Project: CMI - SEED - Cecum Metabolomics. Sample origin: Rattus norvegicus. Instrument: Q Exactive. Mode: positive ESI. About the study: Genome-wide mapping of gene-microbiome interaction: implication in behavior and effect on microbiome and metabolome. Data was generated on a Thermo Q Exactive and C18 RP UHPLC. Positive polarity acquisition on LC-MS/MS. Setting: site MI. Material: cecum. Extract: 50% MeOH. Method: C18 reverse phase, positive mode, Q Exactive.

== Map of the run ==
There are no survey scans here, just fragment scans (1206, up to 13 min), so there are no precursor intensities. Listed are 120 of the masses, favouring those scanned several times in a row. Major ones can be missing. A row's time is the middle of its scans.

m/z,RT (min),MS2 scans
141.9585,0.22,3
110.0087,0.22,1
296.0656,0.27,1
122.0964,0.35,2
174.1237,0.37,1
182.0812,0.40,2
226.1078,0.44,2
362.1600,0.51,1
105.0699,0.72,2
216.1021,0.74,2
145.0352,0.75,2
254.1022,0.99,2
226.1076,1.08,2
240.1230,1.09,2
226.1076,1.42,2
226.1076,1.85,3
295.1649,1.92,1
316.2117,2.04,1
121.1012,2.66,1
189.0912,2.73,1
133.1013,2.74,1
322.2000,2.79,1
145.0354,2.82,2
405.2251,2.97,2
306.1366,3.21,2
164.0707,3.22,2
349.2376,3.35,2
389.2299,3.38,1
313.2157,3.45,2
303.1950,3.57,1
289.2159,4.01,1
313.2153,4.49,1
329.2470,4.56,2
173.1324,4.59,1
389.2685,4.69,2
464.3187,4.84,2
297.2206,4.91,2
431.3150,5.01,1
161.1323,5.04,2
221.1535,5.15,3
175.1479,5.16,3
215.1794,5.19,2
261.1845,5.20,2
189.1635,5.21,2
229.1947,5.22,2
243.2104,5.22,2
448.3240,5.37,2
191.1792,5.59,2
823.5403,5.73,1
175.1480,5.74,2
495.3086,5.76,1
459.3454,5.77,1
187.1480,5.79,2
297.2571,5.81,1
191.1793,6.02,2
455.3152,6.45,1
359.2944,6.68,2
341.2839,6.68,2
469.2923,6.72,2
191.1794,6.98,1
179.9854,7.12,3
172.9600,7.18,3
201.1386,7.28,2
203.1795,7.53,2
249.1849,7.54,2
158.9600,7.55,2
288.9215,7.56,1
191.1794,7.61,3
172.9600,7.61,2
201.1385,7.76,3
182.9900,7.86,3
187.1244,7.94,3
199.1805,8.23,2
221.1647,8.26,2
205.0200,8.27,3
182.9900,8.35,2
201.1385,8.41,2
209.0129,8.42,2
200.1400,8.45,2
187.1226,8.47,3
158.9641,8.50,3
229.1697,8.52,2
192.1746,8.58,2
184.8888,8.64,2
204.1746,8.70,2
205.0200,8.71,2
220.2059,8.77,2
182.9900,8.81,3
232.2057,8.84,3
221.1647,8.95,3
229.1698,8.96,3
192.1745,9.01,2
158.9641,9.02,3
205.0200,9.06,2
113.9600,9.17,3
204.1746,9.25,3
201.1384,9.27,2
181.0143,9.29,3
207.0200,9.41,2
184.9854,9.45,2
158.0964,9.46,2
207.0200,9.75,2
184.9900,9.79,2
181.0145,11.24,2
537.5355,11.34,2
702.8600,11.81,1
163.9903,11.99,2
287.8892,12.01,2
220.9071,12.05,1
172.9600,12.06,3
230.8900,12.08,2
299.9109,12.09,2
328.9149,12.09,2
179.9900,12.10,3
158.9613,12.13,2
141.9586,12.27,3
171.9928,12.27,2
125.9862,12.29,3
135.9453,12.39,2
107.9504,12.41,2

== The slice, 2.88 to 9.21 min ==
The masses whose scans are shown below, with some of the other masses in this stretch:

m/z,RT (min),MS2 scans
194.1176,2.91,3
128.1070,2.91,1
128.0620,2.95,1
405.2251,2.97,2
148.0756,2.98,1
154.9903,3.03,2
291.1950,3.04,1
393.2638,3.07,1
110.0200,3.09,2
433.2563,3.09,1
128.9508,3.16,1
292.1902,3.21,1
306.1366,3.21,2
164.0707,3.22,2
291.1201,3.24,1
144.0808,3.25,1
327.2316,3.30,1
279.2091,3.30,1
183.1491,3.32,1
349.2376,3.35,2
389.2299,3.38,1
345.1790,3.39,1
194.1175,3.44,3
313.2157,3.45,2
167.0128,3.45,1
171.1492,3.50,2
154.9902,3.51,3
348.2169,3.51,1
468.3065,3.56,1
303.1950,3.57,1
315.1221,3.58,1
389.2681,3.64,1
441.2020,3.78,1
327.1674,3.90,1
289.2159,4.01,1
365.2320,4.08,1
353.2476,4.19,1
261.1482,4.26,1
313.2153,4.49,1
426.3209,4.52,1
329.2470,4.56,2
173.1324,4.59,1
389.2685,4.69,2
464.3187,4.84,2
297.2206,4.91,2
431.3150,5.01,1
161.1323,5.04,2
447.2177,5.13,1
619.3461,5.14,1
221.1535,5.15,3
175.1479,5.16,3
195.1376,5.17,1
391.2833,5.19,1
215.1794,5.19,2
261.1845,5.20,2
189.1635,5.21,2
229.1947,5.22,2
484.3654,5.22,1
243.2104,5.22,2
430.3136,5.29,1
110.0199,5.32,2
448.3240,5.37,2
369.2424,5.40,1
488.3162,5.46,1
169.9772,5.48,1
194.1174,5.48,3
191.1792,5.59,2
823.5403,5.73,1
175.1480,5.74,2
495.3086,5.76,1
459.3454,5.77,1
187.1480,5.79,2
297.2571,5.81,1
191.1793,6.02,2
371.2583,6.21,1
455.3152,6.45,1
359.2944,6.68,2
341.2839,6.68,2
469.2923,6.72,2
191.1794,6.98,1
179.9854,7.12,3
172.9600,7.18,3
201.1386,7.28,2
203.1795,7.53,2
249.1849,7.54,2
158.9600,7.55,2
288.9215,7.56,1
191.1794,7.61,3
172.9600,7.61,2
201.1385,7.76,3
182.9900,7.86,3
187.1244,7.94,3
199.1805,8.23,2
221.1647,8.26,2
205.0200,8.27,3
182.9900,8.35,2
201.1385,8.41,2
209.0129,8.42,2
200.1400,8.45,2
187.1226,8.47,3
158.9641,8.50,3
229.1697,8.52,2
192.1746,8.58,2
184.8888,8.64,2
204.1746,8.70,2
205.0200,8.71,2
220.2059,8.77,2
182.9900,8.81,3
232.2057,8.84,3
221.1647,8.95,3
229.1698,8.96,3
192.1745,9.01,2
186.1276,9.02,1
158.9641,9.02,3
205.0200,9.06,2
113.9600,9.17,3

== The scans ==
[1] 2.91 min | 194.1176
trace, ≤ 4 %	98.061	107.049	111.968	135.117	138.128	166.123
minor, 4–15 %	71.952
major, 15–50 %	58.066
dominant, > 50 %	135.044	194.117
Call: [M]+ of C11H16NO2; best candidate, uncertain: (4-carboxyphenyl)methyl-trimethylazanium, C[N+](C)(C)Cc1ccc(C(=O)O)cc1. Estimated probability 0.57.
Structure candidates for C11H16NO2 [M]+, most likely first: (4-carboxyphenyl)methyl-trimethylazanium, C[N+](C)(C)Cc1ccc(C(=O)O)cc1 0.57; (3-carboxyphenyl)methyl-trimethylazanium, C[N+](C)(C)Cc1cccc(C(=O)O)c1 0.06; something else 0.37
Peaks: m/z 58.066 C3H8N+; m/z 135.044 C8H7O2+; m/z 194.117 C11H16NO2+ (precursor)

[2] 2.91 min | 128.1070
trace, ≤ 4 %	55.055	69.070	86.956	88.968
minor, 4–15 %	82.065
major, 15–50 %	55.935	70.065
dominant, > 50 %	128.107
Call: Ion formula probably C7H14NO+. Estimated probability 0.78.
Peaks: m/z 55.055 C4H7+; m/z 69.070 C5H9+; m/z 70.065 C4H8N+; m/z 82.065 C5H8N+; m/z 128.107 C7H14NO+ (precursor)

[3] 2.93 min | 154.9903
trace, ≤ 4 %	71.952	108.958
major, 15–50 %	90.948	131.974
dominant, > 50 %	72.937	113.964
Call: Reads as inorganic or metal-containing ion. Estimated probability 0.80.

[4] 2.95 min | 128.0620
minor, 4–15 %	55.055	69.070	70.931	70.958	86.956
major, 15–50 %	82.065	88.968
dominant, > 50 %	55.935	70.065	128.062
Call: Reads as inorganic or metal-containing ion. This scan alone may not settle the call. Estimated probability 0.78.

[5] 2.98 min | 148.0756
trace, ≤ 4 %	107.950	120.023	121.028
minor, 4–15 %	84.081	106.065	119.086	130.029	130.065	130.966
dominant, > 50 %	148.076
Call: The ion is C9H10NO+.

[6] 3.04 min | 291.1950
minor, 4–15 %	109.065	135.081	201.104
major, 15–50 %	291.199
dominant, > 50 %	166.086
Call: Ion formula probably C18H27O3+. Much of the strong signal is not assigned to this ion.

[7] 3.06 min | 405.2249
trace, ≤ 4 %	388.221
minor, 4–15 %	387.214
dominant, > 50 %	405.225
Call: Likely formula C21H34O6 ([M+Na]+, ion C21H34NaO6+). Estimated probability 0.98.
Structure candidates for C21H34O6 [M+Na]+, most likely first: Sarcostin, CC(O)C1(O)CCC2(O)C3(O)CC=C4CC(O)CCC4(C)C3CC(O)C12C 0.16; CC(O)C1(O)CCC2(O)C3CC=C4CC(O)CCC4(C)C3C(O)C2(O)C1C 0.03; something else 0.81
Peaks: m/z 387.214 C21H32NaO5+; m/z 388.221 C21H33NaO5+•; m/z 405.225 C21H34NaO6+ (precursor)

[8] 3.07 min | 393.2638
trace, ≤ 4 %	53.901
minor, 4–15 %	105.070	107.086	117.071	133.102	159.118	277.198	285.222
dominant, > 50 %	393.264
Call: Ion formula probably C23H37O5+. Estimated probability 0.71.
Structure candidates for C23H36O5 [M+H]+, most likely first: 20,22-dihydrodigoxigenin, CC12CCC(O)CC1CCC1C2CC(O)C2(C)C(C3COC(=O)C3)CCC12O 0.25; CC12CCC(O)CC1CCC1C2CCC2(C)C1CCC21OCOC12COCO2 0.18; CC(=O)OCC(=O)C1(O)CCC2C3CCC4CC(O)CCC4(C)C3CCC21C 0.05; something else 0.52
Peaks: m/z 105.070 C8H9+; m/z 107.086 C8H11+; m/z 133.102 C10H13+; m/z 159.118 C12H15+; m/z 285.222 C20H29O+; m/z 393.264 C23H37O5+ (precursor)

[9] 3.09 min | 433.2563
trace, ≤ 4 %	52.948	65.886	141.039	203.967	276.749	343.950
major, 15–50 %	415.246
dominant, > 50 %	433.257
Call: Ion formula probably C23H38NaO6+. Estimated probability 0.86.
Peaks: m/z 141.039 C3H9O6+; m/z 415.246 C23H36NaO5+; m/z 433.257 C23H38NaO6+ (precursor)

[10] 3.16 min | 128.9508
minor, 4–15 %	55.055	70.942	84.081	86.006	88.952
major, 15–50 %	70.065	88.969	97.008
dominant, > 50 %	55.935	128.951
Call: Reads as inorganic or metal-containing ion. Estimated probability 0.80.

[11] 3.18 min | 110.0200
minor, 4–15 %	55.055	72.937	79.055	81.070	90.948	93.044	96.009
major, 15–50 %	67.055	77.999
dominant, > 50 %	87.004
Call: Reads as inorganic or metal-containing ion. This scan alone may not settle the call. Estimated probability 0.90.

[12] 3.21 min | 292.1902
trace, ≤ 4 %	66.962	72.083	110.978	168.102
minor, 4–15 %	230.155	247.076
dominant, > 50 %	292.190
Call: Likely formula C17H25NO3 ([M+H]+, ion C17H26NO3+). This scan alone may not settle the call. Estimated probability 0.72.
Peaks: m/z 168.102 C9H14NO2+; m/z 230.155 C15H20NO+; m/z 292.190 C17H26NO3+ (precursor)

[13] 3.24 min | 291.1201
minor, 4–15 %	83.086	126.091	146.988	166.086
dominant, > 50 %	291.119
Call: Ion formula probably C14H20NaO5+. This scan alone may not settle the call.

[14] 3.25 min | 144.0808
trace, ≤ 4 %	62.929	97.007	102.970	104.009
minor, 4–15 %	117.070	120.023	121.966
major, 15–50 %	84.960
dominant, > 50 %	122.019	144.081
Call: The ion is C10H10N+. May be an in-source fragment.

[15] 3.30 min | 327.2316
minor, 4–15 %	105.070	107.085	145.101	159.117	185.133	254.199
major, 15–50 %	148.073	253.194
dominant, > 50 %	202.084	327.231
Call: The ion is C22H31O2+.

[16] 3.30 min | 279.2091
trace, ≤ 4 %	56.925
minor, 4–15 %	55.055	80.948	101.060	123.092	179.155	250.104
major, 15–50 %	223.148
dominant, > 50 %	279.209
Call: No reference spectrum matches. Formula: undetermined. By mass alone: 55.055 C4H7+.

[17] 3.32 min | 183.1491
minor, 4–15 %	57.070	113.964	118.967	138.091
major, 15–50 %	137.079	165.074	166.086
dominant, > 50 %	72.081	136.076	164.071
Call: The ion is C10H19N2O+. Much of the strong signal is not assigned to this ion.

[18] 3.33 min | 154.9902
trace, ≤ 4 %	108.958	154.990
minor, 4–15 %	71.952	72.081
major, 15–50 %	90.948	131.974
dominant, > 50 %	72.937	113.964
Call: Reads as inorganic or metal-containing ion. Estimated probability 0.80.

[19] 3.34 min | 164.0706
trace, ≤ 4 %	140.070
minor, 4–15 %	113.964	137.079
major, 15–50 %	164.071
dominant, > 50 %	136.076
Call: The ion is C9H10NO2+. This scan alone may not settle the call. Estimated probability 0.97.
Peaks: m/z 136.076 C8H10NO+; m/z 164.071 C9H10NO2+ (precursor)

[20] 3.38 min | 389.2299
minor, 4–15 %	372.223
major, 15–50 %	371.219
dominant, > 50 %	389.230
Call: [M+Na]+ of C21H34O5; best candidate, uncertain: Arbaprostil, CCCCCC(C)(O)C=CC1C(O)CC(=O)C1CC=CCCCC(=O)O. Estimated probability 0.65. Class: Fatty Acyls.
Structure candidates for C21H34O5 [M+Na]+, most likely first: Arbaprostil, CCCCCC(C)(O)C=CC1C(O)CC(=O)C1CC=CCCCC(=O)O 0.65; Prostaglandin E2 methyl ester, CCCCCC(O)C=CC1C(O)CC(=O)C1CC=CCCCC(=O)OC 0.04; CCCCCC(O)C=CC1C(CCCCCCC(=O)O)=C(C=O)CC1O 0.03; something else 0.28
Peaks: m/z 371.219 C21H32NaO4+; m/z 389.230 C21H34NaO5+ (precursor)

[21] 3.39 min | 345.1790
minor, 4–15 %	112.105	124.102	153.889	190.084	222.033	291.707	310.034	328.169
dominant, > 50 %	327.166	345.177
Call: Ion formula probably C17H26N2NaO4+. This scan alone may not settle the call.

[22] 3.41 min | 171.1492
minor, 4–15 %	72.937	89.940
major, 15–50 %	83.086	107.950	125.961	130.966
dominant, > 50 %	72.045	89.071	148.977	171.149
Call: [M+H]+ of C9H18N2O; best candidate, uncertain: 3-Cyclohexyl-1,1-dimethylurea, CN(C)C(=O)NC1CCCCC1. Estimated probability 0.60.
Structure candidates for C9H18N2O [M+H]+, most likely first: 3-Cyclohexyl-1,1-dimethylurea, CN(C)C(=O)NC1CCCCC1 0.60; something else 0.40
Peaks: m/z 72.045 C3H6NO+; m/z 83.086 C6H11+; m/z 89.071 C3H9N2O+; m/z 171.149 C9H19N2O+ (precursor)

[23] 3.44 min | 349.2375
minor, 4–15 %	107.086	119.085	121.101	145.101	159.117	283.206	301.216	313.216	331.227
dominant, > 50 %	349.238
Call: [M+H]+ of C21H32O4; best candidate, uncertain: Alfadolone, CC12CC(=O)C3C(CCC4CC(O)CCC43C)C1CCC2C(=O)CO. Estimated probability 0.61.
Structure candidates for C21H32O4 [M+H]+, most likely first: Alfadolone, CC12CC(=O)C3C(CCC4CC(O)CCC43C)C1CCC2C(=O)CO 0.61; CC(=O)C1(O)CCC2C3CCC4CC(O)CCC4(C)C3C(=O)CC21C 0.07; CC12CCCCC1CCC1C2C2CC3(C(O)O2)C(C(=O)CO)CCC13 0.05; CC12CCC(O)CC1CCC1C2C(=O)CC2(C)C1CCC(=O)C2(C)O 0.04; something else 0.23
Peaks: m/z 107.086 C8H11+; m/z 119.085 C9H11+; m/z 121.101 C9H13+; m/z 145.101 C11H13+; m/z 159.117 C12H15+; m/z 283.206 C20H27O+; m/z 301.216 C20H29O2+; m/z 313.216 C21H29O2+; m/z 331.227 C21H31O3+; m/z 349.238 C21H33O4+ (precursor)

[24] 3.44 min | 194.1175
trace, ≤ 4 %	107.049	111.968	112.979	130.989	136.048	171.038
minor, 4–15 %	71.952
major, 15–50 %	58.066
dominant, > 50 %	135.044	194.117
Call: Likely formula C11H16NO2 ([M]+, ion C11H16NO2+). Estimated probability 0.80.
Structure candidates for C11H16NO2 [M]+, most likely first: (4-carboxyphenyl)methyl-trimethylazanium, C[N+](C)(C)Cc1ccc(C(=O)O)cc1 0.48; (3-carboxyphenyl)methyl-trimethylazanium, C[N+](C)(C)Cc1cccc(C(=O)O)c1 0.03; something else 0.49
Peaks: m/z 58.066 C3H8N+; m/z 135.044 C8H7O2+; m/z 194.117 C11H16NO2+ (precursor)

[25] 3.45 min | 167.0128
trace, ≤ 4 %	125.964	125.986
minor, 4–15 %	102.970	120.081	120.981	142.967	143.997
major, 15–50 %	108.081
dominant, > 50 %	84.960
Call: Reads as inorganic or metal-containing ion. Estimated probability 0.80.

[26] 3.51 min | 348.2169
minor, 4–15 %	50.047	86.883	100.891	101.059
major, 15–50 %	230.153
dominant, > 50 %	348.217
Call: Likely formula C20H29NO4 ([M+H]+, ion C20H30NO4+). Estimated probability 0.80.
Structure candidates for C20H29NO4 [M+H]+, most likely first: CC(C)(C)c1ccc(N2C(=O)CCC2COCCCCC(=O)O)cc1 0.24; something else 0.76
Peaks: m/z 101.059 C5H9O2+; m/z 230.153 C15H20NO+; m/z 348.217 C20H30NO4+ (precursor)

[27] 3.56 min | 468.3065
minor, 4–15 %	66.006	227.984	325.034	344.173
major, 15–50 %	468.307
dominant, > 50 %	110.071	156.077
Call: Ion formula probably C24H42N3O6+. Estimated probability 0.65.
Peaks: m/z 110.071 C5H8N3+; m/z 156.077 C6H10N3O2+; m/z 468.307 C24H42N3O6+ (precursor)

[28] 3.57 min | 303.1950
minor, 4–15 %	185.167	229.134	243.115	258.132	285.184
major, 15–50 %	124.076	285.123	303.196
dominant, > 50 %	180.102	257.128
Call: The ion is C19H27O3+. This scan alone may not settle the call. Much of the strong signal is not assigned to this ion.

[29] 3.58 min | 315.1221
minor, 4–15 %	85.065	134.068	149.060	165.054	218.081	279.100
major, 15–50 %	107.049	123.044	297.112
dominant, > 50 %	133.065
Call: Likely formula C18H18O5 ([M+H]+, ion C18H19O5+). Estimated probability 0.97.
Structure candidates for C18H18O5 [M+H]+, most likely first: 5-Hydroxyenterolactone, O=C1OCC(Cc2cccc(O)c2)C1Cc1cc(O)cc(O)c1 0.26; 4'-Hydroxyenterolactone, O=C1OCC(Cc2ccc(O)c(O)c2)C1Cc1cccc(O)c1 0.10; 4-Hydroxyenterolactone, O=C1OCC(Cc2cccc(O)c2)C1Cc1ccc(O)c(O)c1 0.08; 6'-Hydroxyenterolactone, O=C1OCC(Cc2cc(O)ccc2O)C1Cc1cccc(O)c1 0.04; 6-Hydroxyenterolactone, O=C1OCC(Cc2cccc(O)c2)C1Cc1cc(O)ccc1O 0.04; something else 0.48
Peaks: m/z 85.065 C5H9O+; m/z 107.049 C7H7O+; m/z 123.044 C7H7O2+; m/z 133.065 C9H9O+; m/z 149.060 C9H9O2+; m/z 165.054 C9H9O3+; m/z 297.112 C18H17O4+

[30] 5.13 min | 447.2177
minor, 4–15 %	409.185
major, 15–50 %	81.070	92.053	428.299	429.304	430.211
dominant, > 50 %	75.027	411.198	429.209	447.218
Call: Ion formula probably C28H31O5+. May be an in-source fragment.

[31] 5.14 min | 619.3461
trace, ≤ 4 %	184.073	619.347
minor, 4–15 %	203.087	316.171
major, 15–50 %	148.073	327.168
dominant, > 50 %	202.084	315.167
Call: [M+Na]+ of C33H48N4O6, probably Stercobilinogen, CCC1C(=O)NC(Cc2[nH]c(Cc3[nH]c(CC4NC(=O)C(C)C4CC)c(C)c3CCC(=O)O)c(CCC(=O)O)c2C)C1C. Estimated probability 0.77.
Structure candidates for C33H48N4O6 [M+Na]+, most likely first: Stercobilinogen, CCC1C(=O)NC(Cc2[nH]c(Cc3[nH]c(CC4NC(=O)C(C)C4CC)c(C)c3CCC(=O)O)c(CCC(=O)O)c2C)C1C 0.77; something else 0.23
Peaks: m/z 148.073 C7H11NNaO+; m/z 202.084 C10H13NNaO2+; m/z 327.168 C17H24N2NaO3+; m/z 619.347 C33H48N4NaO6+ (precursor)

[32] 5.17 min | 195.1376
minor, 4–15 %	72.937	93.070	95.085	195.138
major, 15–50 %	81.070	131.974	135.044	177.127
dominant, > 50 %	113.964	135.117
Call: Likely formula C12H18O2 ([M+H]+, ion C12H19O2+).

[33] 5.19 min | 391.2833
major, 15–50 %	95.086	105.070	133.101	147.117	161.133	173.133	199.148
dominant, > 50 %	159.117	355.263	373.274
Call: The ion is C24H39O4+. Estimated probability 1.00.
Peaks: m/z 95.086 C7H11+; m/z 105.070 C8H9+; m/z 133.101 C10H13+; m/z 147.117 C11H15+; m/z 159.117 C12H15+; m/z 161.133 C12H17+; m/z 173.133 C13H17+; m/z 199.148 C15H19+; m/z 355.263 C24H35O2+; m/z 373.274 C24H37O3+

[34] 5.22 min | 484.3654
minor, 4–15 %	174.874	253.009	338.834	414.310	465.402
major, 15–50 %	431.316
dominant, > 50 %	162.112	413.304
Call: Ion formula probably C27H50NO6+. Estimated probability 0.73. Class: Steroids and steroid derivatives.
Peaks: m/z 162.112 C7H16NO3+; m/z 413.304 C27H41O3+; m/z 431.316 C27H43O4+

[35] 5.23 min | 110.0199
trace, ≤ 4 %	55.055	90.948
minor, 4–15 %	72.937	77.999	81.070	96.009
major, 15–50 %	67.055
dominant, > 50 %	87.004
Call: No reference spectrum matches. Formula: undetermined.

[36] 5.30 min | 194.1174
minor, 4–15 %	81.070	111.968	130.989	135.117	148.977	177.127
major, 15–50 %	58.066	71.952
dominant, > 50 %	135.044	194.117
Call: Likely formula C11H16NO2 ([M]+, ion C11H16NO2+). Estimated probability 0.79.
Structure candidates for C11H16NO2 [M]+, most likely first: (4-carboxyphenyl)methyl-trimethylazanium, C[N+](C)(C)Cc1ccc(C(=O)O)cc1 0.48; (3-carboxyphenyl)methyl-trimethylazanium, C[N+](C)(C)Cc1cccc(C(=O)O)c1 0.03; something else 0.49
Peaks: m/z 58.066 C3H8N+; m/z 81.070 C6H9+; m/z 135.044 C8H7O2+; m/z 135.117 C10H15+; m/z 194.117 C11H16NO2+ (precursor)

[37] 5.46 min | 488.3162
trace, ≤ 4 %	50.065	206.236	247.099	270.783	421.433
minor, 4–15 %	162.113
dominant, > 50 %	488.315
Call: Ion formula probably C27H47NNaO3S+. This ion alone may not settle the call.

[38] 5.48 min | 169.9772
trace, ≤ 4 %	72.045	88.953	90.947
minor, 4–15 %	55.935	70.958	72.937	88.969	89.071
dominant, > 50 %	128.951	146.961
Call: Reads as inorganic or metal-containing ion. Estimated probability 0.80.

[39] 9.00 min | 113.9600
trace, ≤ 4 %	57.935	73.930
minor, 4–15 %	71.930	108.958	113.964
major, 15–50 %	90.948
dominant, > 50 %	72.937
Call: Reads as inorganic or metal-containing ion. Estimated probability 0.80.

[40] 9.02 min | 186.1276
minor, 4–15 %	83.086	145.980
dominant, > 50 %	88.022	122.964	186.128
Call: Reads as inorganic or metal-containing ion. This scan alone may not settle the call. Estimated probability 0.78.

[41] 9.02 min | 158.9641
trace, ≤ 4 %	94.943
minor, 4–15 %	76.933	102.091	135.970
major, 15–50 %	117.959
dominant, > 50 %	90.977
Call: Reads as salt cluster ion. Estimated probability 0.80.

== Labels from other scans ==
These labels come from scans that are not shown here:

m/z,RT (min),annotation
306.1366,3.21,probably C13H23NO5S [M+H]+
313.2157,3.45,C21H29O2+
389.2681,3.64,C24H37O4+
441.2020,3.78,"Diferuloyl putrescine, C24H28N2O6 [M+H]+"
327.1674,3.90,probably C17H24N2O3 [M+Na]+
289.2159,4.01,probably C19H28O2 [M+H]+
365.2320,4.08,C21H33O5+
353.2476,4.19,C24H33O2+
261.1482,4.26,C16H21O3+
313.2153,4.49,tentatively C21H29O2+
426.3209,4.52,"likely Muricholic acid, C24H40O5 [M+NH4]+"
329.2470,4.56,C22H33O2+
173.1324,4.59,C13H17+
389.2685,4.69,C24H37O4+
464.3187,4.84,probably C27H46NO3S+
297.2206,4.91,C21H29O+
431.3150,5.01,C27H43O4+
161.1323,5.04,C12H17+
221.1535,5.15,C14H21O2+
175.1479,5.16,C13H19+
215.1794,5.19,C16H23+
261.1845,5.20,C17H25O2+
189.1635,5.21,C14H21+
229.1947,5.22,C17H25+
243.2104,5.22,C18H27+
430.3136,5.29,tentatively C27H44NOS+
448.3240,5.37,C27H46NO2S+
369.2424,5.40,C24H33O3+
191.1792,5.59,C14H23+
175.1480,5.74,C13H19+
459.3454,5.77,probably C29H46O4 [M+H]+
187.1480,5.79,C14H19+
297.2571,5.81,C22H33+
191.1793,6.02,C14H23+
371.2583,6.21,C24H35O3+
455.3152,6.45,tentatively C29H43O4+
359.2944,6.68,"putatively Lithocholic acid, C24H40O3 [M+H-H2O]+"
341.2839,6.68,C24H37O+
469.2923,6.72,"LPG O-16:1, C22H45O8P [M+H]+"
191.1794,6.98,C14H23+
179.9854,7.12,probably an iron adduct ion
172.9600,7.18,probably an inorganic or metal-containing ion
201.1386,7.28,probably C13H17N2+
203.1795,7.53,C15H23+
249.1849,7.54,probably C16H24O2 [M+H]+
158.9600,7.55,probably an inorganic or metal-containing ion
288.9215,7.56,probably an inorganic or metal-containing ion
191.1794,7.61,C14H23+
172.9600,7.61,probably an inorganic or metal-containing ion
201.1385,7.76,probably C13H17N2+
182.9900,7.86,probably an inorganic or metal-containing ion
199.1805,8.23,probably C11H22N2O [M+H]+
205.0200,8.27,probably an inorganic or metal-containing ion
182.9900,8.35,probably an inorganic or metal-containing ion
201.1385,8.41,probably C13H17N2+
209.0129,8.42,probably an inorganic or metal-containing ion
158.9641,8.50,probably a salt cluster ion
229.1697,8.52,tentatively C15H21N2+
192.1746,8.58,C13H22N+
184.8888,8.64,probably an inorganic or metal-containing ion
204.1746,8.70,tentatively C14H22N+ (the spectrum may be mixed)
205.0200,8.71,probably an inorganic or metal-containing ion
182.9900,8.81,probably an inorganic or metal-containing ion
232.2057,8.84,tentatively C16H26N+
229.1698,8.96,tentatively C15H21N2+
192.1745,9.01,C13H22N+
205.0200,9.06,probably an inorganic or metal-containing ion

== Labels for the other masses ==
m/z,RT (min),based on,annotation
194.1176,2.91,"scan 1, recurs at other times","tentatively (4-carboxyphenyl)methyl-trimethylazanium, C11H16NO2 [M]+, usually a lab contaminant (perhaps background, or a peak's tail)"
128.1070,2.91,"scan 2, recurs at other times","tentatively C7H14NO+ (perhaps background, or a peak's tail)"
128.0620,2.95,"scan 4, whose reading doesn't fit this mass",unlabelled
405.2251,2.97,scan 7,probably C21H34O6 [M+Na]+
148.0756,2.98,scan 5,probably C9H10NO+
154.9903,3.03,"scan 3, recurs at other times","probably an inorganic or metal-containing ion (perhaps background, or a peak's tail)"
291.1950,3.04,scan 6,tentatively C18H27O3+ (the spectrum may be mixed)
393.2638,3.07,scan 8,tentatively C23H37O5+
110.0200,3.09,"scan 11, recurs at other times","probably an inorganic or metal-containing ion (perhaps background, or a peak's tail)"
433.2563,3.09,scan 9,tentatively C23H38NaO6+
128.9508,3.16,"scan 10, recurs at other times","probably an inorganic or metal-containing ion (perhaps background, or a peak's tail)"
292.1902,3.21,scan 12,probably C17H25NO3 [M+H]+
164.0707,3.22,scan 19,probably C9H10NO2+
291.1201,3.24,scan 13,tentatively C14H20NaO5+
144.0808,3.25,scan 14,probably C10H10N+
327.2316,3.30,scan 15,probably C22H31O2+
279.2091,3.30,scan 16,unlabelled
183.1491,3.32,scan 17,probably C10H19N2O+ (the spectrum may be mixed)
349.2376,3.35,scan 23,"tentatively Alfadolone, C21H32O4 [M+H]+"
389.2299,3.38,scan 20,"tentatively Arbaprostil, C21H34O5 [M+Na]+"
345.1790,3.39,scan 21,tentatively C17H26N2NaO4+
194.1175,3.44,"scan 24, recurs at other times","probably C11H16NO2 [M]+ (perhaps background, or a peak's tail)"
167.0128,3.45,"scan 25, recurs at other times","probably an inorganic or metal-containing ion (perhaps background, or a peak's tail)"
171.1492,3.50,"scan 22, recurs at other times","tentatively 3-Cyclohexyl-1,1-dimethylurea, C9H18N2O [M+H]+ (perhaps background, or a peak's tail)"
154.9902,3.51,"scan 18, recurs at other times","probably an inorganic or metal-containing ion (perhaps background, or a peak's tail)"
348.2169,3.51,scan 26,probably C20H29NO4 [M+H]+
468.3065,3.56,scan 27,tentatively C24H42N3O6+
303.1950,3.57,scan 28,probably C19H27O3+ (the spectrum may be mixed)
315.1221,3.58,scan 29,probably C18H18O5 [M+H]+
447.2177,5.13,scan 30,tentatively C28H31O5+
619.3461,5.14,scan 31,"likely Stercobilinogen, C33H48N4O6 [M+Na]+"
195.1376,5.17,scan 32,probably C12H18O2 [M+H]+
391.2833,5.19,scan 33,C24H39O4+
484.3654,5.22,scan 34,tentatively C27H50NO6+
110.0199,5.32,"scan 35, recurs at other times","unlabelled (perhaps background, or a peak's tail)"
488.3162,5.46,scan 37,tentatively C27H47NNaO3S+
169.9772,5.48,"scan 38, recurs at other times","probably an inorganic or metal-containing ion (perhaps background, or a peak's tail)"
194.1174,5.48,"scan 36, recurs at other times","probably C11H16NO2 [M]+ (perhaps background, or a peak's tail)"
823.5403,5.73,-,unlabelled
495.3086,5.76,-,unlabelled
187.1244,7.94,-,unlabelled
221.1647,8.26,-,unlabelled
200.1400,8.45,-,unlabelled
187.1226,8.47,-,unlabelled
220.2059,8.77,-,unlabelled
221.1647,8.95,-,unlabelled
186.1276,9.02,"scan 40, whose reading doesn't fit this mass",unlabelled
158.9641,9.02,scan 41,probably a salt cluster ion
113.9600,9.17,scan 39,probably an inorganic or metal-containing ion